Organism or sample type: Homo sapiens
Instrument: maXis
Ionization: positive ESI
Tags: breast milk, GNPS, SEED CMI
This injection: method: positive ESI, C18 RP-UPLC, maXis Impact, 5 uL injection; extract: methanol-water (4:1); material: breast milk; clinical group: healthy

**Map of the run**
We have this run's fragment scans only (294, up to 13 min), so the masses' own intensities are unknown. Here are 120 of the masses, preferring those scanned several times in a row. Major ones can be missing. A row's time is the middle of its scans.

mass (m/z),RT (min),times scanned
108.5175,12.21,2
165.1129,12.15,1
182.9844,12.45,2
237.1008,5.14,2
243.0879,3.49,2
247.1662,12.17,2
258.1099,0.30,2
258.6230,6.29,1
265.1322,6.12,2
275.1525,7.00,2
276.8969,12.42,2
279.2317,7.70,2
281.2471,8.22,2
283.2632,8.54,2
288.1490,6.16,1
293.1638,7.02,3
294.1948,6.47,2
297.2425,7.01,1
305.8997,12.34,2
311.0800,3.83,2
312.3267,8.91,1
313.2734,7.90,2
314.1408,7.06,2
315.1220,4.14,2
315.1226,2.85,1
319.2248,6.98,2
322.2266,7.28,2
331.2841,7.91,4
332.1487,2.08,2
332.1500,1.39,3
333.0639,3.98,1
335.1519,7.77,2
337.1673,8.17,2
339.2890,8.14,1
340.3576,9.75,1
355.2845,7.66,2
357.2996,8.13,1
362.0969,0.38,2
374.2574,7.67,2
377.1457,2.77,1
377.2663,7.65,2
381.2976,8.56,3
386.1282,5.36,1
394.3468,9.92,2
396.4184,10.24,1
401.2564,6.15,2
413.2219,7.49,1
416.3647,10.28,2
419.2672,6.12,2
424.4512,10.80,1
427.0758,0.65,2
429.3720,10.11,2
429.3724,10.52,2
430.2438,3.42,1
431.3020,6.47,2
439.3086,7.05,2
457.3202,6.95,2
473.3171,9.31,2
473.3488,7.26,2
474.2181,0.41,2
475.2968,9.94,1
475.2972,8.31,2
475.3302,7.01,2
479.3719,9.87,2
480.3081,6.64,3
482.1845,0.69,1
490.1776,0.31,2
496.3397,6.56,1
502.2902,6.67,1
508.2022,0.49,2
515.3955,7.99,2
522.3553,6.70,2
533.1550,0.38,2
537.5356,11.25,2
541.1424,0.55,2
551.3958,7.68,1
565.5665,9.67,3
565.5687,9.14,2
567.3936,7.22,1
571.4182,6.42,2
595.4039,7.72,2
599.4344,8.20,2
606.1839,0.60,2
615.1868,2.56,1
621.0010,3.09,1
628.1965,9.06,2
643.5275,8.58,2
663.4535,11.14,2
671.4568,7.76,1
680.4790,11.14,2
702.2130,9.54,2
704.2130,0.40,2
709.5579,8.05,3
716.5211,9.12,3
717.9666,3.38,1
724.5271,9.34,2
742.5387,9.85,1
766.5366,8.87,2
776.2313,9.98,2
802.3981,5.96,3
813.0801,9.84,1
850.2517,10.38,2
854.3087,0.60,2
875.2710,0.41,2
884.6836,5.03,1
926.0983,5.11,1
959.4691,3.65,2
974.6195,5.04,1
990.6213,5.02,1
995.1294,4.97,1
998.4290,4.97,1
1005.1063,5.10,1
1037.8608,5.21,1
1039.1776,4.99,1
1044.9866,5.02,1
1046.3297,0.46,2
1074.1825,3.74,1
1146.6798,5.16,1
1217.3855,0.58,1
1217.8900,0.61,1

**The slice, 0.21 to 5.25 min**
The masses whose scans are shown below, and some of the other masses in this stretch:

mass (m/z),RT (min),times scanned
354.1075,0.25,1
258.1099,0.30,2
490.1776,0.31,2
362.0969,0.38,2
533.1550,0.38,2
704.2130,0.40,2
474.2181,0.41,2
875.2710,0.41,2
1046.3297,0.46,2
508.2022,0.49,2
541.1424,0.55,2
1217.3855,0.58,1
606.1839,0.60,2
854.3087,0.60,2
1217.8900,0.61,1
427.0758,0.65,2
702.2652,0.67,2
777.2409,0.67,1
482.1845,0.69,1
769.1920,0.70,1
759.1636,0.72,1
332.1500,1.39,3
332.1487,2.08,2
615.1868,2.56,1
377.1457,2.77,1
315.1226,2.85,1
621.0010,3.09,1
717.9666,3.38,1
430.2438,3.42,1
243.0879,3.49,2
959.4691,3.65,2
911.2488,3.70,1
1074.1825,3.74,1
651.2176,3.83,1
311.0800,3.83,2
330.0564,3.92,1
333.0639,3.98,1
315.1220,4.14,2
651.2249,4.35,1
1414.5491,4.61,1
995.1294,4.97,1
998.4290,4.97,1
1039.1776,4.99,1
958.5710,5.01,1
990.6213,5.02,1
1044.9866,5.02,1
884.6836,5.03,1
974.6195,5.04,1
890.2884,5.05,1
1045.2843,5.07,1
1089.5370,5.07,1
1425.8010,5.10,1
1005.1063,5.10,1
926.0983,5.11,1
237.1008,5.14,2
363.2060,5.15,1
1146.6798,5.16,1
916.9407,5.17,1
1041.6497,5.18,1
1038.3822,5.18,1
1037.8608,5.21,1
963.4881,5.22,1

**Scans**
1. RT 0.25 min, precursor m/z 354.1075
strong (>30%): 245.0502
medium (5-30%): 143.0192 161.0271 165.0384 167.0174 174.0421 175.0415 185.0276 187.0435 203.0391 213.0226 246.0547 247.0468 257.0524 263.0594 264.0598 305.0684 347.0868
Tentative formulas, best first: C16H18F2N3O2S+ 0.86. The first would be C16H17F2N3O2S as [M+H]+. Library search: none.

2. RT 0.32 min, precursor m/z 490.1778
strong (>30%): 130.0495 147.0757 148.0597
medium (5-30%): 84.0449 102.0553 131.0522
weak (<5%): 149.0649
Reads as magnesium adduct ion (MgC17H30N4O11+). Confidence 0.56.

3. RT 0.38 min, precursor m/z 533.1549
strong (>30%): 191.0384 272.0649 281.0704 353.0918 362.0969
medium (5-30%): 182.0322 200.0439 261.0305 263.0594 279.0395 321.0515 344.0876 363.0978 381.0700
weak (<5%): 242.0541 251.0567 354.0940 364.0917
Precursor loses C6H12O6 to 353.0918. Tentative formulas, best first: C20H29N4O11S+ 0.15. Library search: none.

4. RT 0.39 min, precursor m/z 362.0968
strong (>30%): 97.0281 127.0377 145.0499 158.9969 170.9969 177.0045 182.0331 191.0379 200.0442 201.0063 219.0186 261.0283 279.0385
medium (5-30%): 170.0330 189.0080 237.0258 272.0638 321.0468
Precursor loses C6H10O5 to 200.0442, C6H12O6 to 182.0331. By mass alone: 97.0281 C5H5O2+. No confident formula. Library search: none.

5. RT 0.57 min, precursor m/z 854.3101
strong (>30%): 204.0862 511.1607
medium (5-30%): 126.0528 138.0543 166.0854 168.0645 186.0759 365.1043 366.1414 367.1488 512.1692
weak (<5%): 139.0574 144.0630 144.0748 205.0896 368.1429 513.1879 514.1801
Composition C32H56NO25+; not identified further. This scan alone may not settle the call.

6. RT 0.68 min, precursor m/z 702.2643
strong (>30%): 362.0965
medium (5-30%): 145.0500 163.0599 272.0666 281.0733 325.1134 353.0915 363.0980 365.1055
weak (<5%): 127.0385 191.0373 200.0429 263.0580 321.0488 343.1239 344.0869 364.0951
No confident formula. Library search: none.

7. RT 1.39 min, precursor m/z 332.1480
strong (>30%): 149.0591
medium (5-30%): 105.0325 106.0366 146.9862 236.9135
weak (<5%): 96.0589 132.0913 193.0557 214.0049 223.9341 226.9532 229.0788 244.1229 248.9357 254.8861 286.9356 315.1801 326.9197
[M+NH4]+ of C18H18O5, probably Diethylene glycol dibenzoate, O=C(OCCOCCOC(=O)c1ccccc1)c1ccccc1. This scan alone may not settle the call. Confidence 0.90.
Structure candidates for C18H18O5 [M+NH4]+, most likely first:
Diethylene glycol dibenzoate, O=C(OCCOCCOC(=O)c1ccccc1)c1ccccc1 90%
something else 10%
Annotated peaks:
105.0325 = C7H5O+ benzoyl
149.0591 = C9H9O2+

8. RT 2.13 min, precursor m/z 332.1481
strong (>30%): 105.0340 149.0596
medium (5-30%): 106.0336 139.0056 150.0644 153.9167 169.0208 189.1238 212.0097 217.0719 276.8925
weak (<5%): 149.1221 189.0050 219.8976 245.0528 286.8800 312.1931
[M+NH4]+ of C18H18O5; a weak lead is Diethylene glycol dibenzoate, O=C(OCCOCCOC(=O)c1ccccc1)c1ccccc1 or something close to it. Confidence 0.54.
Structure candidates for C18H18O5 [M+NH4]+, most likely first:
Diethylene glycol dibenzoate, O=C(OCCOCCOC(=O)c1ccccc1)c1ccccc1 45%
something else 55%
Annotated peaks:
105.0340 = C7H5O+
149.0596 = C9H9O2+

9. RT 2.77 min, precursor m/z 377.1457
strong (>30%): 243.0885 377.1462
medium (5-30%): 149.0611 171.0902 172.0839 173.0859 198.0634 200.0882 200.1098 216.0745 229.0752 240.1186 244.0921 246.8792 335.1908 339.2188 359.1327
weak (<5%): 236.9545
Tentatively Riboflavin, Cc1cc2nc3c(=O)[nH]c(=O)nc-3n(CC(O)C(O)C(O)CO)c2cc1C (C17H20N4O6, [M+H]+). Confidence 0.58.
Structure candidates for C17H20N4O6 [M+H]+, most likely first:
Riboflavin, Cc1cc2nc3c(=O)[nH]c(=O)nc-3n(CC(O)C(O)C(O)CO)c2cc1C 58%
Cc1ccc2c(nc3c(=O)[nH]c(=O)nc-3n2CC(O)C(O)C(O)CO)c1C 9%
something else 33%
Annotated peaks:
171.0902 = C11H11N2+
198.0634 = C8H10N2O4+•
216.0745 = C8H12N2O5+•
229.0752 = C16H9N2+
243.0885 = C14H13NO3+•
359.1327 = C17H19N4O5+
377.1462 = precursor

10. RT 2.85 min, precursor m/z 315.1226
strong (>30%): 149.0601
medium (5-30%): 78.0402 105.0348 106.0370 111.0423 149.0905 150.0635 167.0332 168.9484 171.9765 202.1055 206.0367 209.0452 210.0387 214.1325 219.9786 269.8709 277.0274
Tentatively Diethylene glycol dibenzoate, O=C(OCCOCCOC(=O)c1ccccc1)c1ccccc1 (C18H18O5, [M+H]+). Confidence 0.70.
Structure candidates for C18H18O5 [M+H]+, most likely first:
Diethylene glycol dibenzoate, O=C(OCCOCCOC(=O)c1ccccc1)c1ccccc1 70%
something else 30%
Annotated peaks:
149.0601 = C9H9O2+
167.0332 = C8H7O4+

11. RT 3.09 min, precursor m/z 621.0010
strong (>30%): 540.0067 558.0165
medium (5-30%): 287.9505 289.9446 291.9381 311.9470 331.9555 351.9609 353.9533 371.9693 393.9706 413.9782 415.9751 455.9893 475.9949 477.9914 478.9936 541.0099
Likely inorganic or metal-containing ion. Confidence 0.80.

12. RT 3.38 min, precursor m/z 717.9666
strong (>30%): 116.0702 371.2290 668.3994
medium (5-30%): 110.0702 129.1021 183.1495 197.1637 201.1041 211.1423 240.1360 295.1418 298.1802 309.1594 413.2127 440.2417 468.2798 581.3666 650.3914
By mass alone: 129.1021 C6H13N2O+, 116.0702 C5H10NO2+, 110.0702 C5H8N3+. No confident formula. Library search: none.

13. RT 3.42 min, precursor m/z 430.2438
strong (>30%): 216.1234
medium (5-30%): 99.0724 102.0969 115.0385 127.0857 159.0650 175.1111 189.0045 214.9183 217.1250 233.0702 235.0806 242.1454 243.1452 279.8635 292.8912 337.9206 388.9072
Tentative composition C21H36NO8+. This scan alone may not settle the call. Confidence 0.75.
Annotated peaks:
115.0385 = C5H7O3+
159.0650 = C7H11O4+
175.1111 = C12H15O+
216.1234 = C10H18NO4+
235.0806 = C9H15O7+

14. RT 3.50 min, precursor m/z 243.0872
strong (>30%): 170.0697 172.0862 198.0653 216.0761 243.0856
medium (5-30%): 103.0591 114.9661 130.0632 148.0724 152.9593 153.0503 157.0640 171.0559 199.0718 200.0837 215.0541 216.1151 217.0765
[M+H]+ of C12H10N4O2, probably lumichrome, Cc1cc2nc3[nH]c(=O)[nH]c(=O)c3nc2cc1C. Confidence 0.83. Likely class: Pteridines and derivatives. This scan alone may not settle the call.
Structure candidates for C12H10N4O2 [M+H]+, most likely first:
lumichrome, Cc1cc2nc3[nH]c(=O)[nH]c(=O)c3nc2cc1C 83%
something else 17%
Annotated peaks:
172.0862 = C10H10N3+
198.0653 = C11H8N3O+
216.0761 = C11H10N3O2+
243.0856 = precursor

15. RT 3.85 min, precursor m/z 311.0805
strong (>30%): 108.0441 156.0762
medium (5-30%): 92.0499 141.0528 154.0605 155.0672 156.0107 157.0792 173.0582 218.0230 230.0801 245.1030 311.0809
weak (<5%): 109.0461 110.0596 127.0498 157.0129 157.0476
[M+H]+ of C12H14N4O4S, probably Sulfadimethoxine, COc1cc(NS(=O)(=O)c2ccc(N)cc2)nc(OC)n1. Confidence 0.79.
Structure candidates for C12H14N4O4S [M+H]+, most likely first:
Sulfadimethoxine, COc1cc(NS(=O)(=O)c2ccc(N)cc2)nc(OC)n1 79%
sulphamoprine, COc1cc(OC)nc(NS(=O)(=O)c2ccc(N)cc2)n1 9%
Sulfadoxine, COc1ncnc(NS(=O)(=O)c2ccc(N)cc2)c1OC 5%
something else 7%
Annotated peaks:
92.0499 = C6H6N+
108.0441 = C6H6NO+
127.0498 = C5H7N2O2+
154.0605 = C6H8N3O2+
156.0107 = C6H6NO2S+
156.0762 = C6H10N3O2+
173.0582 = C9H7N3O+•
218.0230 = C6H8N3O4S+
245.1030 = C12H13N4O2+
311.0809 = precursor

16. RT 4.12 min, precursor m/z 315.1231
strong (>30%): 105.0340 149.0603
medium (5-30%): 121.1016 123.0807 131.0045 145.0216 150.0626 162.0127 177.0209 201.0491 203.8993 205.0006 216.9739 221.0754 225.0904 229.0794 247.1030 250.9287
Tentative composition C18H19O5+.

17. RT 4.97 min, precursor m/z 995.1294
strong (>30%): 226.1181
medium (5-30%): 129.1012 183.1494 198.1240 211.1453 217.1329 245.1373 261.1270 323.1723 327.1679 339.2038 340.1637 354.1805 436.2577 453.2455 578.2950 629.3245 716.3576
No confident formula. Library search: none.

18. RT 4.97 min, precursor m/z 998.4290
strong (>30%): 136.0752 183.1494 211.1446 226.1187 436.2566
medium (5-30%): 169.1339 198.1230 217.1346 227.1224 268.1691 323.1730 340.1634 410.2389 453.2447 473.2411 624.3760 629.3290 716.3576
By mass alone: 169.1339 C9H17N2O+. No confident formula. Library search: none.

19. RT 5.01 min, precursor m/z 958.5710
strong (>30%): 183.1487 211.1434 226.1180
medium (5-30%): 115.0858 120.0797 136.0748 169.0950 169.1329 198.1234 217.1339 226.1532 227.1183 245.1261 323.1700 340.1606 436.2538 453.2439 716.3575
By mass alone: 120.0797 C8H10N+, 115.0858 C5H11N2O+. No confident formula. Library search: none.

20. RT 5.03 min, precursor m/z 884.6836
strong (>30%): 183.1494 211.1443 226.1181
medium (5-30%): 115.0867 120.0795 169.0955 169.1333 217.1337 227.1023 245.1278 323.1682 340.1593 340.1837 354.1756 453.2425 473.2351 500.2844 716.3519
By mass alone: 169.1333 C9H17N2O+, 115.0867 C5H11N2O+. No confident formula. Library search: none.

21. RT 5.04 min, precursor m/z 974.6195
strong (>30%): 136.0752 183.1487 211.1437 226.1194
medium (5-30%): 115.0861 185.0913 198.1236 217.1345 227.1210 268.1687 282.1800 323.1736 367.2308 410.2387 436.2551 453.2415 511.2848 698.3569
By mass alone: 115.0861 C5H11N2O+. No confident formula. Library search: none.

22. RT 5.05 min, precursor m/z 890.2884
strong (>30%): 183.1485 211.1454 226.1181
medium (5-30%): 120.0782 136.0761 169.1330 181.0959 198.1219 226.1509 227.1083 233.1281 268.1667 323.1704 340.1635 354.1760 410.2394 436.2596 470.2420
By mass alone: 136.0761 C8H10NO+. No confident formula. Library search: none.

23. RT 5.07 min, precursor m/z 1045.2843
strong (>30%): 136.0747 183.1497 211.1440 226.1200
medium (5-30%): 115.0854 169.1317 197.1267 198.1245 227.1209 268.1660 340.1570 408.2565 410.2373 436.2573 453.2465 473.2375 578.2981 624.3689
By mass alone: 115.0854 C5H11N2O+. No confident formula. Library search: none.

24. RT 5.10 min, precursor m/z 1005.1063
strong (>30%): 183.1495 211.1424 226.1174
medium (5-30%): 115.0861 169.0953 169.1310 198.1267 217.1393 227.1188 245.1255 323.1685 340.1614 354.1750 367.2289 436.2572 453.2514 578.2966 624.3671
By mass alone: 115.0861 C5H11N2O+. No confident formula. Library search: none.

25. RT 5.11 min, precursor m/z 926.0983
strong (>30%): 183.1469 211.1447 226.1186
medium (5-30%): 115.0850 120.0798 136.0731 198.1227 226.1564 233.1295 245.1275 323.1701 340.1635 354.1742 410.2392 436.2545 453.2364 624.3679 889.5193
By mass alone: 120.0798 C8H10N+. No confident formula. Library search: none.

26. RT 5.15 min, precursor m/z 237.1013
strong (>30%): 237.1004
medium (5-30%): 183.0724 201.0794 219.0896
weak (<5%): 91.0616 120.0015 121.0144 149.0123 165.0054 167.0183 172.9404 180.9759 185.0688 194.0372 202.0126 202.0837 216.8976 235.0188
Tentative composition C15H13N2O+. This scan alone may not settle the call.

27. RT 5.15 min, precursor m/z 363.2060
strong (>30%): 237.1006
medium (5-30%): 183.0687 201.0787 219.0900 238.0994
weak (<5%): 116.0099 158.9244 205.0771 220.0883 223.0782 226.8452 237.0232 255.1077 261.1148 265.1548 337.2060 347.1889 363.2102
Tentative formulas, best first: C23H27N2O2+ 0.39. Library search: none.

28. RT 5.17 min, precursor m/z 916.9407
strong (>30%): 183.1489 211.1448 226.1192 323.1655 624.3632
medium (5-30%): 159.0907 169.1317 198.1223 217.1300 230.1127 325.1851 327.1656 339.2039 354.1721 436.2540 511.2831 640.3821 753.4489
By mass alone: 159.0907 C10H11N2+. No confident formula. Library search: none.

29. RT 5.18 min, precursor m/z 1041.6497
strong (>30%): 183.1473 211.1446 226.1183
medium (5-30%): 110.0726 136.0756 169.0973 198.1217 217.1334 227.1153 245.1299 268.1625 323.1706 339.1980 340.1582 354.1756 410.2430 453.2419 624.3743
Tentative composition C53H90N6NaO13+. This ion alone may not settle the call. Confidence 0.55.
Annotated peaks:
136.0756 = C8H10NO+
217.1334 = C13H17N2O+
226.1183 = C10H16N3O3+
227.1153 = C12H16N2NaO+
268.1625 = C11H23N3NaO3+

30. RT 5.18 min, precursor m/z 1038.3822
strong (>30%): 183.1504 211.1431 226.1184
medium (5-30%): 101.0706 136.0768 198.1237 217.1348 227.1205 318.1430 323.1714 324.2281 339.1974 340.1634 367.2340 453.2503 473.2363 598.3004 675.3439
By mass alone: 101.0706 C4H9N2O+. No confident formula. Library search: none.

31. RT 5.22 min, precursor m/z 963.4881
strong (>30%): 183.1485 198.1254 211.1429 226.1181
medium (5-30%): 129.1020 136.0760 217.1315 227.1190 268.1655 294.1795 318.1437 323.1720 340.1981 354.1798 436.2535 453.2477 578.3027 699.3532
By mass alone: 136.0760 C8H10NO+, 129.1020 C6H13N2O+. No confident formula. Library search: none.

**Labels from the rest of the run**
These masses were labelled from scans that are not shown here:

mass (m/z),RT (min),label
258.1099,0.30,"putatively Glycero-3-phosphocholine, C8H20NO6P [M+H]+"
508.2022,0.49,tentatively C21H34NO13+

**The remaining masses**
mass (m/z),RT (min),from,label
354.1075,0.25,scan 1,not assigned
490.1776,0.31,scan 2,probably a magnesium adduct ion
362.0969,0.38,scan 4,not assigned
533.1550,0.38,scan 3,not assigned
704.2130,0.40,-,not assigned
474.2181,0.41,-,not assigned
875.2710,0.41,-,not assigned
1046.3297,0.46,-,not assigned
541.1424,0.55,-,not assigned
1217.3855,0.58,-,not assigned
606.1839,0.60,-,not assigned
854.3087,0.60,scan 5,probably C32H56NO25+
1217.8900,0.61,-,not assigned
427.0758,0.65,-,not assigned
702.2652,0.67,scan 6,not assigned
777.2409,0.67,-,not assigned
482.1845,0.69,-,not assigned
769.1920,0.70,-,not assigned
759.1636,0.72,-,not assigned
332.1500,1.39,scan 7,"likely Diethylene glycol dibenzoate, C18H18O5 [M+NH4]+, usually a lab contaminant"
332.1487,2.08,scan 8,"tentatively Diethylene glycol dibenzoate or an isomer, C18H18O5 [M+NH4]+, usually a lab contaminant"
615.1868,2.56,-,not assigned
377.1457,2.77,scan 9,"tentatively Riboflavin, C17H20N4O6 [M+H]+"
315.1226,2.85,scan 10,"tentatively Diethylene glycol dibenzoate, C18H18O5 [M+H]+, usually a lab contaminant"
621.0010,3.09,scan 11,probably an inorganic or metal-containing ion
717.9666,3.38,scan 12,not assigned
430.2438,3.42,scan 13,tentatively C21H36NO8+
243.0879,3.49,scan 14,"likely lumichrome, C12H10N4O2 [M+H]+"
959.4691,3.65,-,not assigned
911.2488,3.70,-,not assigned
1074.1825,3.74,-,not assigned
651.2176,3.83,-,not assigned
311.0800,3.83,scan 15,"likely Sulfadimethoxine, C12H14N4O4S [M+H]+, often an added standard"
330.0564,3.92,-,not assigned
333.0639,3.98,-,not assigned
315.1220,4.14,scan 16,tentatively C18H19O5+
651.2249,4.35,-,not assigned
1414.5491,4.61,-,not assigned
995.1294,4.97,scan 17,not assigned
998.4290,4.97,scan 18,not assigned
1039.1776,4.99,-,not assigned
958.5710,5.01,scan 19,not assigned
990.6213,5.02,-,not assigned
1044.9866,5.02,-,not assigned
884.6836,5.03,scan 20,not assigned
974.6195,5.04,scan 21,not assigned
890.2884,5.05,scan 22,not assigned
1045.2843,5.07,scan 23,not assigned
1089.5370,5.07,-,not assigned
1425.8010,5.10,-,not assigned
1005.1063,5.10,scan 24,not assigned
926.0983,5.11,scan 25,not assigned
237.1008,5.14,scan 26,tentatively C15H13N2O+
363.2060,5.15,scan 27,not assigned
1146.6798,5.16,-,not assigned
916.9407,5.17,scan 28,not assigned
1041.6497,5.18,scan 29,tentatively C53H90N6NaO13+
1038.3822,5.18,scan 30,not assigned
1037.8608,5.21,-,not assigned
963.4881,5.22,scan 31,not assigned